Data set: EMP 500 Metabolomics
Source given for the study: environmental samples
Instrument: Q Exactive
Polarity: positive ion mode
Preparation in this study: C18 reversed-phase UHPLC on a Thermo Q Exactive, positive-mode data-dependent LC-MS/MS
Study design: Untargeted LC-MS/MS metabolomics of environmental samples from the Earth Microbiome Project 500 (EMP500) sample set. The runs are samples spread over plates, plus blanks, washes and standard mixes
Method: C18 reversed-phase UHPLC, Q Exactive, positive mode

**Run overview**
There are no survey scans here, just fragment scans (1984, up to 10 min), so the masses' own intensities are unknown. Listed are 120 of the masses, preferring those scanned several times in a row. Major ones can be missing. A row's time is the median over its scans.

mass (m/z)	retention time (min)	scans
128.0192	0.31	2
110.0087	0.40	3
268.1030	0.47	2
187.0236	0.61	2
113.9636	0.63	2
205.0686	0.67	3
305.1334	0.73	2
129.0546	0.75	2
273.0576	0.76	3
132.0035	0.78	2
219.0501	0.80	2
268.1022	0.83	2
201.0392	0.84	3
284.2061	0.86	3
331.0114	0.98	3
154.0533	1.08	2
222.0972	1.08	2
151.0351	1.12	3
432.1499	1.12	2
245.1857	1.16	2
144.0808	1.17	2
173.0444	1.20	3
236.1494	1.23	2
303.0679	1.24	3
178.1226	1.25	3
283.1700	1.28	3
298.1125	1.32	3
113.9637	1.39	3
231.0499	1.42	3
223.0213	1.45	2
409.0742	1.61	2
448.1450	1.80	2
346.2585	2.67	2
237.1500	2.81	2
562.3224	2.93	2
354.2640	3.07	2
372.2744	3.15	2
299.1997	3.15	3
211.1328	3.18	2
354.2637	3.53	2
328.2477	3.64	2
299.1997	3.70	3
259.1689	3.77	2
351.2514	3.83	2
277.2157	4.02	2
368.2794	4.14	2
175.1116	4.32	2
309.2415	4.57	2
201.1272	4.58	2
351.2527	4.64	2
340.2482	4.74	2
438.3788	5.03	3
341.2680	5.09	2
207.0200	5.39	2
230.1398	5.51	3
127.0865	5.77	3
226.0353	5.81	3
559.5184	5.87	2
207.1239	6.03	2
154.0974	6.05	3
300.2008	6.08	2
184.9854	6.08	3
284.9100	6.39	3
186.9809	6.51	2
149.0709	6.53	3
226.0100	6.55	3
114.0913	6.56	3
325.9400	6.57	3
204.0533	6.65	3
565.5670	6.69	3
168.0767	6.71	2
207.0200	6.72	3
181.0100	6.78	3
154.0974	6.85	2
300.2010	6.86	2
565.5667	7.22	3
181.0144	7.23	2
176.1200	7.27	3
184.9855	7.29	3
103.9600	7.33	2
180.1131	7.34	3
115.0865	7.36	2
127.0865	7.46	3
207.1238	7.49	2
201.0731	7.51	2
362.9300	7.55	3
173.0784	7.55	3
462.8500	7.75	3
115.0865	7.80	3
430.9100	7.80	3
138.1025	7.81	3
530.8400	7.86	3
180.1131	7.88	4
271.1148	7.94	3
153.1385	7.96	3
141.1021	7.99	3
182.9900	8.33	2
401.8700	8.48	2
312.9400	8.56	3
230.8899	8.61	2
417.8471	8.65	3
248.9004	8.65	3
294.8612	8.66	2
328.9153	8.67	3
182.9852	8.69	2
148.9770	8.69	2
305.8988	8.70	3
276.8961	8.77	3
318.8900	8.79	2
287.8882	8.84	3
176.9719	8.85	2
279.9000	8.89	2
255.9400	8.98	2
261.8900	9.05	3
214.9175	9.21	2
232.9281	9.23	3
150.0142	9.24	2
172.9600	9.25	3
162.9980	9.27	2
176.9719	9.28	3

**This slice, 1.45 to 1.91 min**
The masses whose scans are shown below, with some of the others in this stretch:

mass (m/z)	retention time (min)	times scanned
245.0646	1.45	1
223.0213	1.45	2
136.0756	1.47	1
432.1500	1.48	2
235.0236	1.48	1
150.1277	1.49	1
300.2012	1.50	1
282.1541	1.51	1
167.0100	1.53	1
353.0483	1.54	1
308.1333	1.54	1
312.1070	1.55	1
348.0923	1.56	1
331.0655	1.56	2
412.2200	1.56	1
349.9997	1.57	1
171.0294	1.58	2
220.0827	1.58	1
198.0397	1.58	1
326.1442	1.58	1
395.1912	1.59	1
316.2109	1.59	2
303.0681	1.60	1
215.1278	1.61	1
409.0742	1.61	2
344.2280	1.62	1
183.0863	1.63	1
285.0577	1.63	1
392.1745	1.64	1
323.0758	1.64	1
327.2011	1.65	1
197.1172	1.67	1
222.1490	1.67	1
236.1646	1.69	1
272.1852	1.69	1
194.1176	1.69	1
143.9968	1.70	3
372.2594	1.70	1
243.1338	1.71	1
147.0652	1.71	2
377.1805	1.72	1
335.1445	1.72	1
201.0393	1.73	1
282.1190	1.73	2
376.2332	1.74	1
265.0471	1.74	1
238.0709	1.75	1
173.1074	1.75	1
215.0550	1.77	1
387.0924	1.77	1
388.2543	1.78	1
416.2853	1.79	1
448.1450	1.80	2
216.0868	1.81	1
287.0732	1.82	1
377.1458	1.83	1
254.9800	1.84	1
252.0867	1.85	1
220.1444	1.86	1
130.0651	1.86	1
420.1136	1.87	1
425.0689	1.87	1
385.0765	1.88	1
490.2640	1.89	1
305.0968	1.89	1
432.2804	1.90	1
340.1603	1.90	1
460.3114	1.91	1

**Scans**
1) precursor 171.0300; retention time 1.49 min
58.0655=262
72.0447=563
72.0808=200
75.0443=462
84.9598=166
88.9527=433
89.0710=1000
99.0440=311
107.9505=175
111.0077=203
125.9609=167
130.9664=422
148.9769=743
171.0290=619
By mass alone: 111.0077 C5H3O3+.

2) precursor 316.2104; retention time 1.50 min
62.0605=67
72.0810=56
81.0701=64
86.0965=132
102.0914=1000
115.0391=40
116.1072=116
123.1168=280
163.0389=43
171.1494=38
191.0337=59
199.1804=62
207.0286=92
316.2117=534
C16H30NO5+; most likely C16H29NO5 as [M+H]+. No structure assigned. (p = 0.94).
Assigned peaks:
  316.2117 = C16H30NO5+ precursor
  163.0389 = C9H7O3+
  123.1168 = C9H15+
  116.1072 = C6H14NO+
  115.0391 = C5H7O3+
  102.0914 = C5H12NO+
  86.0965 = C5H12N+
  81.0701 = C6H9+
  72.0810 = C4H10N+
  62.0605 = C2H8NO+
Chance of each structure for C16H29NO5 [M+H]+:
  COC(=O)CCC(=O)OCCN1C(C)(C)CC(O)CC1(C)C 10%
  CC1(C)CC(OC(=O)CCCC(=O)O)CC(C)(C)N1CCO (in silico) 4%
  COC(=O)CCC(=O)OC1CC(C)(C)N(CCO)C(C)(C)C1 (in silico) 4%
  not listed 82%

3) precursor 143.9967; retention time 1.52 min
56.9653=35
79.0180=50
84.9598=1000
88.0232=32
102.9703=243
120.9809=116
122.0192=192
Likely inorganic or metal-containing ion. (p = 0.80)

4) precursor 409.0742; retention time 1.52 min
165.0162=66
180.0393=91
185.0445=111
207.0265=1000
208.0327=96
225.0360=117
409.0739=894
Tentative composition C16H18NaO11+. (p = 0.51).
Assigned peaks:
  409.0739 = C16H18NaO11+ precursor
  225.0360 = C8H10NaO6+
  207.0265 = C8H8NaO5+
  185.0445 = C8H9O5+
  165.0162 = C6H6NaO4+

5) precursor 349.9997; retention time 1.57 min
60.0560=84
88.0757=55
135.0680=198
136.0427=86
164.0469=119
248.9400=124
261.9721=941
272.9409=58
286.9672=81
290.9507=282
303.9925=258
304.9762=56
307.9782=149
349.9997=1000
Likely inorganic or metal-containing ion. (p = 0.65)

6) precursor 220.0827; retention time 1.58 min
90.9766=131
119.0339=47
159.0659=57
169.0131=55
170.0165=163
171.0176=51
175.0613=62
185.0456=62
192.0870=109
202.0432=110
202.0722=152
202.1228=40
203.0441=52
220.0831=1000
C9H10N5O2+; most likely C9H9N5O2 as [M+H]+. No structure assigned.

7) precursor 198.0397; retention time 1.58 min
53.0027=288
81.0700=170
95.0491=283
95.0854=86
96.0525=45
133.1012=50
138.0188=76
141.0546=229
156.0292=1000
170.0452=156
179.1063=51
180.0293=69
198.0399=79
C8H8NO5+; most likely C8H7NO5 as [M+H]+. No structure assigned. (p = 0.85).
Assigned peaks:
  198.0399 = C8H8NO5+ precursor
  180.0293 = C8H6NO4+ (H2O lost)
  170.0452 = C7H8NO4+ (CO lost)
  156.0292 = C6H6NO4+ (C2H2O lost)
  138.0188 = C6H4NO3+ (C2H4O2 lost)
  95.0491 = C6H7O+
  53.0027 = C3HO+
Chance of each structure for C8H7NO5 [M+H]+:
  5-Nitrovanillin, COc1cc(C=O)cc([N+](=O)[O-])c1O 25%
  Clavaldehyde, O=CC=C1OC2CC(=O)N2C1C(=O)O 6%
  not listed 69%

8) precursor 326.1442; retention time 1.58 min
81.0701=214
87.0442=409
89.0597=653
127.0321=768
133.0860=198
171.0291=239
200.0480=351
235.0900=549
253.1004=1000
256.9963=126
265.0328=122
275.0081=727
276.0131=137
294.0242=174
Tentative composition C12H24NO9+. Another ion of the same compound would help confirm this.

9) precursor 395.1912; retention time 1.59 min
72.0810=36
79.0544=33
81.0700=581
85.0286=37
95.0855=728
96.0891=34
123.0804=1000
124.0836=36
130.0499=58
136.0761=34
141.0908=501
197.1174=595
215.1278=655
C17H31O10+; most likely C17H30O10 as [M+H]+. No structure assigned. (p = 0.89).
Assigned peaks:
  215.1278 = C11H19O4+
  197.1174 = C11H17O3+
  141.0908 = C8H13O2+
  123.0804 = C8H11O+
  95.0855 = C7H11+
  81.0700 = C6H9+

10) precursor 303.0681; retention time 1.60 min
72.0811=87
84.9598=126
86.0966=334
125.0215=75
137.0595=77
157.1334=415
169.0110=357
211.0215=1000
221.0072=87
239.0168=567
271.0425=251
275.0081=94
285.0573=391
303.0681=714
Mass differences fit H2O to 285.0573, CH4O to 271.0425. By mass alone: 86.0966 C5H12N+, 72.0811 C4H10N+. Possible markers: 86.0966 (leucine or isoleucine immonium).

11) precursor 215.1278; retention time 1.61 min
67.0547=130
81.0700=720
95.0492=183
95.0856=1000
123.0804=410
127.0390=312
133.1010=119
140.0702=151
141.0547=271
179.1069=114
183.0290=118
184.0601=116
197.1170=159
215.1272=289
Ion formula C11H19O4+; adduct and structure open. (p = 0.99).
Assigned peaks:
  215.1272 = C11H19O4+ precursor
  197.1170 = C11H17O3+ (H2O lost)
  179.1069 = C11H15O2+ (2 H2O lost)
  141.0547 = C7H9O3+ (C4H10O lost)
  133.1010 = C10H13+
  127.0390 = C6H7O3+ (C5H12O lost)
  123.0804 = C8H11O+ (C3H8O3 lost)
  95.0856 = C7H11+
  95.0492 = C6H7O+
  81.0700 = C6H9+
  67.0547 = C5H7+

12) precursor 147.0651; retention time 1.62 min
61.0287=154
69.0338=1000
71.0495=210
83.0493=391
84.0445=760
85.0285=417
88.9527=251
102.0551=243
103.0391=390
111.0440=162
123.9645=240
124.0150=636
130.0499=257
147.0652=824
Ion formula C6H11O4+; adduct and structure open. (p = 1.00).
Assigned peaks:
  147.0652 = C6H11O4+ precursor
  111.0440 = C6H7O2+ (2 H2O lost)
  103.0391 = C4H7O3+ (C2H4O lost)
  85.0285 = C4H5O2+ (C2H6O2 lost)
  83.0493 = C5H7O+ (CH2O2 + H2O lost)
  71.0495 = C4H7O+ (C2H4O3 lost)
  69.0338 = C4H5O+ (C2H6O3 lost)
  61.0287 = C2H5O2+ (C4H6O2 lost)

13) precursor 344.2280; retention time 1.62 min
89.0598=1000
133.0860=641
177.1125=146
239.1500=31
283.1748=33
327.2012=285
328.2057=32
Best structure, with high confidence: heptaethylene glycol, OCCOCCOCCOCCOCCOCCOCCO (C14H30O8, [M+NH4]+). (p = 0.96).
Assigned peaks:
  327.2012 = C14H31O8+ (NH3 lost)
  177.1125 = C8H17O4+ from *CCOCCOCCOCCO
  133.0860 = C6H13O3+ from *CCOCCOCCO
  89.0598 = C4H9O2+ from *CCOCCO
Chance of each structure for C14H30O8 [M+NH4]+:
  heptaethylene glycol, OCCOCCOCCOCCOCCOCCOCCO 96%
  not listed 4%

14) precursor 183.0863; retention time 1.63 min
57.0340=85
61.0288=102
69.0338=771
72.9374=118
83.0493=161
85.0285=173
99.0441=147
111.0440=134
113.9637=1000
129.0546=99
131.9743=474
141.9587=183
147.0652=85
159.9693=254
Ion formula C6H15O6+; adduct and structure open. Much of the strong signal is not assigned to this ion.

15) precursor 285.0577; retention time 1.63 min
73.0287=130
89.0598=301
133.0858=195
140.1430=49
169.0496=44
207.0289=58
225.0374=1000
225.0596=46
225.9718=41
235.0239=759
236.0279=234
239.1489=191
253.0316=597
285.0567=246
C10H14NaO8+; most likely C10H14O8 as [M+Na]+. No structure assigned. (p = 0.74).
Assigned peaks:
  285.0567 = C10H14NaO8+ precursor
  253.0316 = C9H10NaO7+ (CH4O lost)
  225.0596 = C7H13O8+ (C3HNa lost)
  225.0374 = C8H10NaO6+ (C2H4O2 lost)
  207.0289 = C10H7O5+
  169.0496 = C8H9O4+
  133.0858 = C6H13O3+
  89.0598 = C4H9O2+
  73.0287 = C3H5O2+

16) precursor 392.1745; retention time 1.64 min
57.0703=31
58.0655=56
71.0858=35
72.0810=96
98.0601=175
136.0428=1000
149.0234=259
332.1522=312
By mass alone: 98.0601 C5H8NO+, 72.0810 C4H10N+, 58.0655 C3H8N+. Ranked ion formulas (unconfirmed): C17H30NO7S+ 0.08.

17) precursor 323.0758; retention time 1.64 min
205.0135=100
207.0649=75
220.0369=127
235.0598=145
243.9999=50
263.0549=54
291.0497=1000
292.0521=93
Tentative composition C15H15O8+. (p = 0.84).
Assigned peaks:
  291.0497 = C14H11O7+ (CH4O lost)
  263.0549 = C13H11O6+ (C2H4O2 lost)
  235.0598 = C12H11O5+ (C3H4O3 lost)
  220.0369 = C11H8O5+•
  207.0649 = C11H11O4+

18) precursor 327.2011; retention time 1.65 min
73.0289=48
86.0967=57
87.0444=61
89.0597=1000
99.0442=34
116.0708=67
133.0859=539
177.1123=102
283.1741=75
Comes out with scan 13, and the two masses fit one molecule, C14H30O8, as [M+NH4]+ there and [M+H]+ here. [M+H]+ of C14H30O8, probably heptaethylene glycol, OCCOCCOCCOCCOCCOCCOCCO. (p = 0.73). Likely class: Organooxygen compounds.
Assigned peaks:
  283.1741 = C12H27O7+ (C2H4O lost)
  177.1123 = C8H17O4+ from *CCOCCOCCOCCO
  133.0859 = C6H13O3+ from *CCOCCOCCO
  89.0597 = C4H9O2+ from *CCOCCO
  87.0444 = C4H7O2+
  73.0289 = C3H5O2+
Chance of each structure for C14H30O8 [M+H]+:
  heptaethylene glycol, OCCOCCOCCOCCOCCOCCOCCO 73%
  not listed 27%

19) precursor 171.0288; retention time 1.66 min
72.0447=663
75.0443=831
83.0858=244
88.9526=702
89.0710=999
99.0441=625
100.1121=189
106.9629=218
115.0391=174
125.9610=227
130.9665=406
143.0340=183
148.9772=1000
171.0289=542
Ion formula C7H7O5+; adduct and structure open. A better scan would help confirm this. Much of the strong signal is not assigned to this ion.

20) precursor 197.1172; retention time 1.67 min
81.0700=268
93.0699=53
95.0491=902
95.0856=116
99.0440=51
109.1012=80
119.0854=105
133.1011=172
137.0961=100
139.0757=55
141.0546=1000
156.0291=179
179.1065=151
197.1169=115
Ion formula C11H17O3+; adduct and structure open. (p = 1.00).
Assigned peaks:
  197.1169 = C11H17O3+ precursor
  179.1065 = C11H15O2+ (H2O lost)
  141.0546 = C7H9O3+ (C4H8 lost)
  139.0757 = C8H11O2+ (C3H6O lost)
  137.0961 = C9H13O+ (C2H4O2 lost)
  133.1011 = C10H13+ (CH2O2 + H2O lost)
  119.0854 = C9H11+ (C2H6O3 lost)
  109.1012 = C8H13+ (C3H4O3 lost)
  99.0440 = C5H7O2+ (C6H10O lost)
  95.0856 = C7H11+
  95.0491 = C6H7O+
  93.0699 = C7H9+
  81.0700 = C6H9+

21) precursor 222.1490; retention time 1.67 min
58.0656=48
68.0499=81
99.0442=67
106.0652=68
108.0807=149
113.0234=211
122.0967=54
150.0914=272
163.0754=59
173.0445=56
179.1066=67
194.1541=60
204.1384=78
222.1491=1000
Tentative composition C13H20NO2+. (p = 0.59).
Assigned peaks:
  222.1491 = C13H20NO2+ precursor
  204.1384 = C13H18NO+ (H2O lost)
  194.1541 = C12H20NO+ (CO lost)
  179.1066 = C11H15O2+ (C2H5N lost)
  163.0754 = C10H11O2+ (C3H9N lost)
  150.0914 = C9H12NO+ (C4H8O lost)
  122.0967 = C8H12N+
  108.0807 = C7H10N+
  106.0652 = C7H8N+
  99.0442 = C5H7O2+
  68.0499 = C4H6N+
  58.0656 = C3H8N+

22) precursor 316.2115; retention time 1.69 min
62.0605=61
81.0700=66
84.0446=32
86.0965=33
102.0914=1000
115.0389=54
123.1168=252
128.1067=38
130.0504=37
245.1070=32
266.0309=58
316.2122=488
C16H30NO5+; most likely C16H29NO5 as [M+H]+. No structure assigned. (p = 0.88).
Assigned peaks:
  316.2122 = C16H30NO5+ precursor
  123.1168 = C9H15+
  115.0389 = C5H7O3+
  102.0914 = C5H12NO+
  81.0700 = C6H9+
  62.0605 = C2H8NO+
Chance of each structure for C16H29NO5 [M+H]+:
  COC(=O)CCC(=O)OCCN1C(C)(C)CC(O)CC1(C)C 11%
  CC1(C)CC(OC(=O)CCCC(=O)O)CC(C)(C)N1CCO (in silico) 3%
  COC(=O)CCC(=O)OC1CC(C)(C)N(CCO)C(C)(C)C1 (in silico) 3%
  not listed 83%

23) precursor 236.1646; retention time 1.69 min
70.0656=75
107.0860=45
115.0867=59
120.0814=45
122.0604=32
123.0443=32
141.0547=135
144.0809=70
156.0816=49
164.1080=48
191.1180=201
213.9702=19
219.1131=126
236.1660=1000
Tentative composition C14H22NO2+.

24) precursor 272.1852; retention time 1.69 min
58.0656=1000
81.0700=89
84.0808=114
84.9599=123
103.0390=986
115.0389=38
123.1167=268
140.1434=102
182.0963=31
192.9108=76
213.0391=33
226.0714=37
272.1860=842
C14H26NO4+; most likely C14H25NO4 as [M+H]+. No structure assigned. (p = 0.93).
Assigned peaks:
  272.1860 = C14H26NO4+ precursor
  140.1434 = C9H18N+
  123.1167 = C9H15+
  103.0390 = C4H7O3+
  84.0808 = C5H10N+
  81.0700 = C6H9+
  58.0656 = C3H8N+

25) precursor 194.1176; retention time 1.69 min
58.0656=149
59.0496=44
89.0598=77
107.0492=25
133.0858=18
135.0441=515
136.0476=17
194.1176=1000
C11H16NO2+; most likely C11H16NO2 as [M]+. No structure assigned. (p = 0.86).
Assigned peaks:
  194.1176 = C11H16NO2+ precursor
  135.0441 = C8H7O2+ (C3H9N lost)
  107.0492 = C7H7O+ (C4H9NO lost)
  59.0496 = C3H7O+
  58.0656 = C3H8N+
Chance of each structure for C11H16NO2 [M]+:
  (4-carboxyphenyl)methyl-trimethylazanium, C[N+](C)(C)Cc1ccc(C(=O)O)cc1 57%
  (3-carboxyphenyl)methyl-trimethylazanium, C[N+](C)(C)Cc1cccc(C(=O)O)c1 6%
  not listed 37%

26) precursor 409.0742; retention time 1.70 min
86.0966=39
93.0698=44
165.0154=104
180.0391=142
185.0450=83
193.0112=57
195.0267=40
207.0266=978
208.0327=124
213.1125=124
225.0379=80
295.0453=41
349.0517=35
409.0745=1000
Tentative composition C16H18NaO11+. (p = 0.51).
Assigned peaks:
  409.0745 = C16H18NaO11+ precursor
  295.0453 = C13H11O8+
  225.0379 = C8H10NaO6+
  207.0266 = C8H8NaO5+
  195.0267 = C7H8NaO5+
  193.0112 = C7H6NaO5+
  185.0450 = C8H9O5+
  165.0154 = C6H6NaO4+
  93.0698 = C7H9+

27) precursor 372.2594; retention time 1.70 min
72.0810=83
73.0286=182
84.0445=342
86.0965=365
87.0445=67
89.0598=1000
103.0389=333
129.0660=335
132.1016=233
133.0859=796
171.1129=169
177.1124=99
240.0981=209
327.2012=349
Tentative composition C16H38NO8+. (p = 0.83).
Assigned peaks:
  327.2012 = C14H31O8+ (C2H7N lost)
  177.1124 = C8H17O4+
  133.0859 = C6H13O3+
  103.0389 = C4H7O3+
  89.0598 = C4H9O2+
  87.0445 = C4H7O2+
  73.0286 = C3H5O2+

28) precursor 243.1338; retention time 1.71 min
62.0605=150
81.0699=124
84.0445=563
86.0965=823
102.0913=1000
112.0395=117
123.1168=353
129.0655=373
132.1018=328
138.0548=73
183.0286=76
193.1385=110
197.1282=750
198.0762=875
Ion formula C11H19N2O4+; adduct and structure open. (p = 1.00).
Assigned peaks:
  198.0762 = C9H12NO4+ (C2H7N lost)
  197.1282 = C10H17N2O2+ (CH2O2 lost)
  138.0548 = C7H8NO2+
  132.1018 = C6H14NO2+
  129.0655 = C5H9N2O2+
  123.1168 = C9H15+
  112.0395 = C5H6NO2+
  102.0913 = C5H12NO+
  86.0965 = C5H12N+
  84.0445 = C4H6NO+
  81.0699 = C6H9+
  62.0605 = C2H8NO+
Chance of each structure:
  Pyroglutamylleucine, CC(C)CC(NC(=O)C1CCC(=O)N1)C(=O)O as [M+H]+ 22%
  CC(C)CC1NC(=O)C(CCC(=O)O)NC1=O as [M+H]+ 11%
  Glu-Leu, CC(C)CC(NC(=O)C(N)CCC(=O)O)C(=O)O as [M+H-H2O]+ 6%
  PyroglutamylIsoleucine, CCC(C)C(NC(=O)C1CCC(=O)N1)C(=O)O as [M+H]+ 4%
  not listed 57%

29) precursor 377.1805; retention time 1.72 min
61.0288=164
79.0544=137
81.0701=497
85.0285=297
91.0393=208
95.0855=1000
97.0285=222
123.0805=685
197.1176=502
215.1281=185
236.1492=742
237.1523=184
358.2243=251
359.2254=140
Tentative composition C17H29O9+. (p = 0.83).
Assigned peaks:
  215.1281 = C11H19O4+
  197.1176 = C11H17O3+
  123.0805 = C8H11O+
  97.0285 = C5H5O2+
  95.0855 = C7H11+
  91.0393 = C3H7O3+
  85.0285 = C4H5O2+
  81.0701 = C6H9+
  79.0544 = C6H7+
  61.0288 = C2H5O2+

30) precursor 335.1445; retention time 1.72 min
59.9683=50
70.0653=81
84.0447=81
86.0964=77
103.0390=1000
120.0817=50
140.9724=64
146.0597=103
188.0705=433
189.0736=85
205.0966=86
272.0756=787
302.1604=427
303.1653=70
By mass alone: 103.0390 C4H7O3+, 86.0964 C5H12N+, 84.0447 C4H6NO+, 70.0653 C4H8N+.

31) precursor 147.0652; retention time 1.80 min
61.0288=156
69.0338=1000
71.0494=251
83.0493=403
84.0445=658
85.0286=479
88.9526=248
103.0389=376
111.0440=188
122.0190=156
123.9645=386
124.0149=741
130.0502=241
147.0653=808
Ion formula C6H11O4+; adduct and structure open. (p = 1.00).
Assigned peaks:
  147.0653 = C6H11O4+ precursor
  111.0440 = C6H7O2+ (2 H2O lost)
  103.0389 = C4H7O3+ (C2H4O lost)
  85.0286 = C4H5O2+ (C2H6O2 lost)
  83.0493 = C5H7O+ (CH2O2 + H2O lost)
  71.0494 = C4H7O+ (C2H4O3 lost)
  69.0338 = C4H5O+ (C2H6O3 lost)
  61.0288 = C2H5O2+ (C4H6O2 lost)

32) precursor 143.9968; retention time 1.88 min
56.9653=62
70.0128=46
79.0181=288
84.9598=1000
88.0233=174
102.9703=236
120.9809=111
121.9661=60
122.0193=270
Likely inorganic or metal-containing ion. A better scan would help confirm this. (p = 0.78)

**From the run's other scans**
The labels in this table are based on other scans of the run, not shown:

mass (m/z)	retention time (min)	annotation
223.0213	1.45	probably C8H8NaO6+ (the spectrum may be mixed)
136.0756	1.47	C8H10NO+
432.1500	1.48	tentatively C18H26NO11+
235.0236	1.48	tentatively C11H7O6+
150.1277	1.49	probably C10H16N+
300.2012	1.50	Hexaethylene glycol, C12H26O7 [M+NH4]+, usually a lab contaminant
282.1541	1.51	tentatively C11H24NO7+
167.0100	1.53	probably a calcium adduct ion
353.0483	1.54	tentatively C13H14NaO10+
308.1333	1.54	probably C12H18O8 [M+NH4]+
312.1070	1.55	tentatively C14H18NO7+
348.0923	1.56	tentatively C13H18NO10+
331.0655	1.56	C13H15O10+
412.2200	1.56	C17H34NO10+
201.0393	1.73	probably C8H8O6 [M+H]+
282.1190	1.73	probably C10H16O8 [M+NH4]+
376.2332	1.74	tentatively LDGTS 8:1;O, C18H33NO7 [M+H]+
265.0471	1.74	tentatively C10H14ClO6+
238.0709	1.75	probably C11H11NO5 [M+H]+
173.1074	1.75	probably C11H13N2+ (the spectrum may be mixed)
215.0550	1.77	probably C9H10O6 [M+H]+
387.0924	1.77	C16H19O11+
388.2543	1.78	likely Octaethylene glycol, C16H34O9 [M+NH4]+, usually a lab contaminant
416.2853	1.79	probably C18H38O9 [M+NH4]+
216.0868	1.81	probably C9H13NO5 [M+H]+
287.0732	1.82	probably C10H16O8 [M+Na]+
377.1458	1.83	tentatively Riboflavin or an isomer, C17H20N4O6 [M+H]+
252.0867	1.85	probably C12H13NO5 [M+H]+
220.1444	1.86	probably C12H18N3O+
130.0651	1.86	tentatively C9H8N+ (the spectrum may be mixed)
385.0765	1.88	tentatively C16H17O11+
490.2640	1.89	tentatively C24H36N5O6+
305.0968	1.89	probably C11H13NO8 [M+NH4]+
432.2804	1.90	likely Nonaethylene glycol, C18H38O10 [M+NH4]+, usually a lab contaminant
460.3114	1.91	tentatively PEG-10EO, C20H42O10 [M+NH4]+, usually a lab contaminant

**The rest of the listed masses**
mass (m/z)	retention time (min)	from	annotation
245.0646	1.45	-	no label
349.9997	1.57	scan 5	probably an inorganic or metal-containing ion
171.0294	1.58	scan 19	probably C7H7O5+ (the spectrum may be mixed)
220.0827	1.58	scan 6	probably C9H9N5O2 [M+H]+
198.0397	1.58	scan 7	probably C8H7NO5 [M+H]+
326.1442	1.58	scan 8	tentatively C12H24NO9+
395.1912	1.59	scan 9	probably C17H30O10 [M+H]+
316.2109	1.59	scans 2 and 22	probably C16H29NO5 [M+H]+
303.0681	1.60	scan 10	no label
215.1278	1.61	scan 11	C11H19O4+
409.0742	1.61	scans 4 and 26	tentatively C16H18NaO11+
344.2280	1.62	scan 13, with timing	probably [M+NH4]+ of the molecule that gives 327.2011 (likely heptaethylene glycol), usually a lab contaminant
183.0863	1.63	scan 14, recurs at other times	probably C6H15O6+ (the spectrum may be mixed) (perhaps background, or a peak's tail)
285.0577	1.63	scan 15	probably C10H14O8 [M+Na]+
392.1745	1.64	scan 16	no label
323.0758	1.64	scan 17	tentatively C15H15O8+
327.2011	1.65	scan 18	likely heptaethylene glycol, C14H30O8 [M+H]+, usually a lab contaminant
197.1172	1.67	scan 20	C11H17O3+
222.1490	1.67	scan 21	tentatively C13H20NO2+
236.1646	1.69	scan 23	tentatively C14H22NO2+
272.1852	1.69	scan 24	probably C14H25NO4 [M+H]+
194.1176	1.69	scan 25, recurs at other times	probably C11H16NO2 [M]+ (perhaps background, or a peak's tail)
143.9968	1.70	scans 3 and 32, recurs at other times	probably an inorganic or metal-containing ion (perhaps background, or a peak's tail)
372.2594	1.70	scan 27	tentatively C16H38NO8+
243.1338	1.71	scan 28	C11H19N2O4+
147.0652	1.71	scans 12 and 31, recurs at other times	C6H11O4+ (perhaps background, or a peak's tail)
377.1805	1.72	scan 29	tentatively C17H29O9+
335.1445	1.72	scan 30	no label
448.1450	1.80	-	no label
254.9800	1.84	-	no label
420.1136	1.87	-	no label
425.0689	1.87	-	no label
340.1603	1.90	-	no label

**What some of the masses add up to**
- At 1.65 min, 2 masses probably come from one molecule, likely heptaethylene glycol (C14H30O8), usually a lab contaminant: 327.2011 [M+H]+ and 344.2280 [M+NH4]+.